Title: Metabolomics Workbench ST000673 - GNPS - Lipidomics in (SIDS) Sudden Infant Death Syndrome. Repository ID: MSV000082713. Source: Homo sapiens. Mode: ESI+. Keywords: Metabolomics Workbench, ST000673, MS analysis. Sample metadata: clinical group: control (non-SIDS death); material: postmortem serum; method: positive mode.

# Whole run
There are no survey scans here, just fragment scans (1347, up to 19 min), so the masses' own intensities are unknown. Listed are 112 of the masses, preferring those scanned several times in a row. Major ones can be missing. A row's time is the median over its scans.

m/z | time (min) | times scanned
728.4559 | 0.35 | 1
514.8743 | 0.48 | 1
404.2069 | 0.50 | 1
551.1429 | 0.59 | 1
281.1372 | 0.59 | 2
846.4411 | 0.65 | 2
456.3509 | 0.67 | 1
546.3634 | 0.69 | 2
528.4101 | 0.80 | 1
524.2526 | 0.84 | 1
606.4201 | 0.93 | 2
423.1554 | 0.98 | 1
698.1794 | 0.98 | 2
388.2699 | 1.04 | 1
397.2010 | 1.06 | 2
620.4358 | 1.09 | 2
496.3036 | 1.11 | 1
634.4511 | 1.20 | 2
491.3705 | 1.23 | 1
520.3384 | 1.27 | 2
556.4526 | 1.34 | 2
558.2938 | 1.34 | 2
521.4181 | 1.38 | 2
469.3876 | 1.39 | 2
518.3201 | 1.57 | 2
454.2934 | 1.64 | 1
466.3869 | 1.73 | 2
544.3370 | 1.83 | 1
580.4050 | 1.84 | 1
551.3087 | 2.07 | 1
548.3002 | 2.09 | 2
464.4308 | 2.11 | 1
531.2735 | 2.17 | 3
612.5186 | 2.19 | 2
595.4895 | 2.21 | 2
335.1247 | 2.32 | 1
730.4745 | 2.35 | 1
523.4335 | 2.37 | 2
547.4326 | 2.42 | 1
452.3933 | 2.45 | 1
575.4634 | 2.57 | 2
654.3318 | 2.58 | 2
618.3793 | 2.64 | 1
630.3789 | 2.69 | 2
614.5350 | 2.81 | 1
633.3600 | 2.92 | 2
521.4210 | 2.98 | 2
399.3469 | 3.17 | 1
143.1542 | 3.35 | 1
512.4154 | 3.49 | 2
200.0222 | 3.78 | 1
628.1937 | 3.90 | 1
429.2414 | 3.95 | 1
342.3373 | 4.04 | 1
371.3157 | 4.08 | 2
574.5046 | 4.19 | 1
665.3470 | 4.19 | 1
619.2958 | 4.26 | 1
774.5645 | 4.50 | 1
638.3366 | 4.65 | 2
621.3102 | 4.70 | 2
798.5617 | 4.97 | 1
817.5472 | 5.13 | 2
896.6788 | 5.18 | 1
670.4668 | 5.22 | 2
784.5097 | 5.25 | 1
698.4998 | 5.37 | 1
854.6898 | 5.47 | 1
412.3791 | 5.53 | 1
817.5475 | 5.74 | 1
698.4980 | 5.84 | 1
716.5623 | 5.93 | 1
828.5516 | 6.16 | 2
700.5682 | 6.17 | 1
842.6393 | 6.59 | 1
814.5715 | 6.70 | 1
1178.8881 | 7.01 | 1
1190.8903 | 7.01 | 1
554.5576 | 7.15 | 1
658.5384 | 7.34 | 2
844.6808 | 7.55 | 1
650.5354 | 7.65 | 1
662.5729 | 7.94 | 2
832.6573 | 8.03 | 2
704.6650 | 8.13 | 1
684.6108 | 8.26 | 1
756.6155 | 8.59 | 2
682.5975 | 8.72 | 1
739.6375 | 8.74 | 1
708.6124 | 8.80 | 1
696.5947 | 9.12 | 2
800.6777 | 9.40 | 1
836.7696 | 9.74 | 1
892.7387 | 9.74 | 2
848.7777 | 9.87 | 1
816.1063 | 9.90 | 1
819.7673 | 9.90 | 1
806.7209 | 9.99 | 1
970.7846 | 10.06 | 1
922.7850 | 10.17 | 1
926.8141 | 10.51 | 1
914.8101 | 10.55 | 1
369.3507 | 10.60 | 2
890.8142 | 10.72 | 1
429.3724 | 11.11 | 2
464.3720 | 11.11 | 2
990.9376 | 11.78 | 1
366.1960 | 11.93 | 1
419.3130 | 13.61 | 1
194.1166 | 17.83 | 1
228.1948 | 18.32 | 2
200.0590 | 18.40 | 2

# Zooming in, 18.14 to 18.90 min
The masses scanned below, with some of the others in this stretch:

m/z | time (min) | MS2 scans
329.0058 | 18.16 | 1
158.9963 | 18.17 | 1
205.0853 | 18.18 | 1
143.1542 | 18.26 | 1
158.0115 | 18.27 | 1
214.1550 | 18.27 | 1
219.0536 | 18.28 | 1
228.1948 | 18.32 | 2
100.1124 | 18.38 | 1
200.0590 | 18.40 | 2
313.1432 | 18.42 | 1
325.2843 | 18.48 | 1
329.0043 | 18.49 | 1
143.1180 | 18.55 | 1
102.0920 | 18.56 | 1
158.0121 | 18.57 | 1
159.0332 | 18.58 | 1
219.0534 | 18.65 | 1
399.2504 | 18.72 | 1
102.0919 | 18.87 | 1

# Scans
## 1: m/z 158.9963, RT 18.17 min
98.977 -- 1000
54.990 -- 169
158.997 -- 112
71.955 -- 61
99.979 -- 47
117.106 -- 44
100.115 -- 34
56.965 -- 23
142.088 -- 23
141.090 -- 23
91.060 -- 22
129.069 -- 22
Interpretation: Reads as inorganic or metal-containing ion.

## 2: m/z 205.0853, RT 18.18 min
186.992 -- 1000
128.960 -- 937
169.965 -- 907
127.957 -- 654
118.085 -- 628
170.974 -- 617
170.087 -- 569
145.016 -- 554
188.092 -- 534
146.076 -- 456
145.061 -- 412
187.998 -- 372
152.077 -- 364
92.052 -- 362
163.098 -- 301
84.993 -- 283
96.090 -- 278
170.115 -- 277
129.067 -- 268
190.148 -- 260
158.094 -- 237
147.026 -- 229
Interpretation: Tentative composition C12H13O3+. This spectrum alone may not be enough to confirm it. Much of the strong signal is not assigned to this ion.

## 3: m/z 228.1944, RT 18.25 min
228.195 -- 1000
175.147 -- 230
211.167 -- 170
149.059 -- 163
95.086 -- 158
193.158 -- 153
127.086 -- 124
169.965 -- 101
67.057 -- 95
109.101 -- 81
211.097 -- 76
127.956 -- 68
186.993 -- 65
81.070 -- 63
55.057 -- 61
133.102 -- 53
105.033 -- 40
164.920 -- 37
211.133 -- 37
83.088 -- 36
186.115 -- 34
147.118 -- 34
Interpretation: The ion is C13H26NO2+.

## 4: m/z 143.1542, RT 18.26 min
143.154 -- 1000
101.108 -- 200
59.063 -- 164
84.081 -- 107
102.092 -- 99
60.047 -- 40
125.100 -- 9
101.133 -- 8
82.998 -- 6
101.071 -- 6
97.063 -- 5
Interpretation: Likely formula C8H18N2 ([M+H]+, ion C8H19N2+).
Ranked candidates for C8H18N2 [M+H]+: 6% N,N'-di(propan-2-yl)ethene-1,2-diamine, CC(C)NC=CNC(C)C | 6% N,N'-di(propan-2-yl)ethanimidamide, CC(=NC(C)C)NC(C)C | 88% none of these
Fragment ions: 143.154 C8H19N2+ precursor | 101.108 C5H13N2+ (C3H6 lost) | 84.081 C5H10N+ (C3H9N lost)

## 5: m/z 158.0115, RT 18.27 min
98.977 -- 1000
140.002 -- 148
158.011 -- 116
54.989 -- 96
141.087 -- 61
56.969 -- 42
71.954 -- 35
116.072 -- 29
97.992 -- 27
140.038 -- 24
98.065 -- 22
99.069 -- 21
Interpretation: Reads as inorganic or metal-containing ion.

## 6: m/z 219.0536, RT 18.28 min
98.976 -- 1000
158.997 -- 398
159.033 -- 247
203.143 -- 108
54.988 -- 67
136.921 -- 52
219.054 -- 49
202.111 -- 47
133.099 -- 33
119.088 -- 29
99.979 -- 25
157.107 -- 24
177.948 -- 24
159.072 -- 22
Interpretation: Reads as metal adduct ion.

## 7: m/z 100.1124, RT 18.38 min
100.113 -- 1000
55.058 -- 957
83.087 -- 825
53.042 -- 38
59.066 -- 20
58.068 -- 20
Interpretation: The ion is C6H14N+.

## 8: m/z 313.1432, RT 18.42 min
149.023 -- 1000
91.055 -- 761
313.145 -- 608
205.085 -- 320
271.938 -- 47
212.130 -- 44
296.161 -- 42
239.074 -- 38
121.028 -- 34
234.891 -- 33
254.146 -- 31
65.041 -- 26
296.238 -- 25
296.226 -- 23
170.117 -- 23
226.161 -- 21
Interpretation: Tentative composition C19H21O4+. This spectrum alone may not be enough to confirm it.
Ranked candidates for C19H20O4 [M+H]+: 48% Benzyl butyl phthalate, CCCCOC(=O)c1ccccc1C(=O)OCc1ccccc1 | 52% none of these
Fragment ions: 313.145 C19H21O4+ precursor | 205.085 C12H13O3+ (C7H8O lost) | 149.023 C8H5O3+ (C11H16O lost)

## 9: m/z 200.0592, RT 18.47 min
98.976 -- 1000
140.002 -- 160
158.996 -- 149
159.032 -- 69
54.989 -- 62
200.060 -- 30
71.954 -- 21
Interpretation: Probably not a sample metabolite as such: calcium adduct ion, CaC7H14NO3+.

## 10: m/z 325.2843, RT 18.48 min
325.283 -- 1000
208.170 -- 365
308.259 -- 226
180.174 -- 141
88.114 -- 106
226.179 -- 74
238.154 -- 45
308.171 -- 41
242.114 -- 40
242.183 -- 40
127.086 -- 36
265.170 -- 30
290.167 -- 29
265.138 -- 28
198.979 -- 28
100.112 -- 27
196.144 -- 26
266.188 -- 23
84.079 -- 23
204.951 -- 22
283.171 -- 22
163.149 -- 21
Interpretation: Tentative composition C19H37N2O2+. A better scan would help confirm this.
Ranked candidates for C19H36N2O2 [M+H]+: 15% O=C1CCCCCCCCCCCC(=O)NCCCCCCN1 (in silico) | 85% none of these
Fragment ions: 325.283 C19H37N2O2+ precursor | 308.259 C19H34NO2+ (NH3 lost) | 226.179 C13H24NO2+ (C6H13N lost) | 208.170 C13H22NO+ (C6H15NO lost) | 180.174 C12H22N+ (C7H15NO2 lost) | 163.149 C12H19+ (C7H18N2O2 lost) | 127.086 C6H11N2O+ (C13H26O lost) | 100.112 C6H14N+

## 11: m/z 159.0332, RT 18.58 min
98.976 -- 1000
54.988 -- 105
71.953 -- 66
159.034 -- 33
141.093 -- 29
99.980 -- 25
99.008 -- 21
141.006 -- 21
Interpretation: Reads as inorganic or metal-containing ion.

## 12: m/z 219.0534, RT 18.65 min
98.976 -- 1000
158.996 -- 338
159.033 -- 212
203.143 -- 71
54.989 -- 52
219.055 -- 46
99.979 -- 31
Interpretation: Reads as metal adduct ion.

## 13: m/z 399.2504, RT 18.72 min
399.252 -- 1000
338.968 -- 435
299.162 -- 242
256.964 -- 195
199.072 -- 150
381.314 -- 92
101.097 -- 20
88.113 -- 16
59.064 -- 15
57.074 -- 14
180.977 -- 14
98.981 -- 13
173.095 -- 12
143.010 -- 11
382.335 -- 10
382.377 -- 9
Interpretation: Tentative composition C18H40O7P+.

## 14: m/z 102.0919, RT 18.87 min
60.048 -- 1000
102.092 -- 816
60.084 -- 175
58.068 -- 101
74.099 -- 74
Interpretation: Tentative composition C5H12NO+.

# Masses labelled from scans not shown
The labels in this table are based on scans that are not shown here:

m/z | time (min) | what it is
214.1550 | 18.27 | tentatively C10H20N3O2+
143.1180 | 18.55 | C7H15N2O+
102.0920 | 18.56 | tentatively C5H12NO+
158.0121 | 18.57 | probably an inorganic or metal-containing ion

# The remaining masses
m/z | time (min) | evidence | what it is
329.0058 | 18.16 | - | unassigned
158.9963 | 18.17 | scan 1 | probably an inorganic or metal-containing ion
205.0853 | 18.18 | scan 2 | tentatively C12H13O3+ (the spectrum may be mixed)
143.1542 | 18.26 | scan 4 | probably C8H18N2 [M+H]+
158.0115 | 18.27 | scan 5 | probably an inorganic or metal-containing ion
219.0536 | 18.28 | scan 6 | probably a metal adduct ion
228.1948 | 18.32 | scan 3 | probably C13H26NO2+
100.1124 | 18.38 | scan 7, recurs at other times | probably C6H14N+ (perhaps background, or a peak's tail)
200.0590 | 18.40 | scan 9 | probably a calcium adduct ion
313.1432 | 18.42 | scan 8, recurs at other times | tentatively C19H21O4+ (perhaps background, or a peak's tail)
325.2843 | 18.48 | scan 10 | tentatively C19H37N2O2+
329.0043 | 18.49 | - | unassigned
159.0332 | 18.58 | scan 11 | probably an inorganic or metal-containing ion
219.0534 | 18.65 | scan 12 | probably a metal adduct ion
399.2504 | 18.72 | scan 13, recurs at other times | tentatively C18H40O7P+ (perhaps background, or a peak's tail)
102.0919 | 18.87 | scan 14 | tentatively C5H12NO+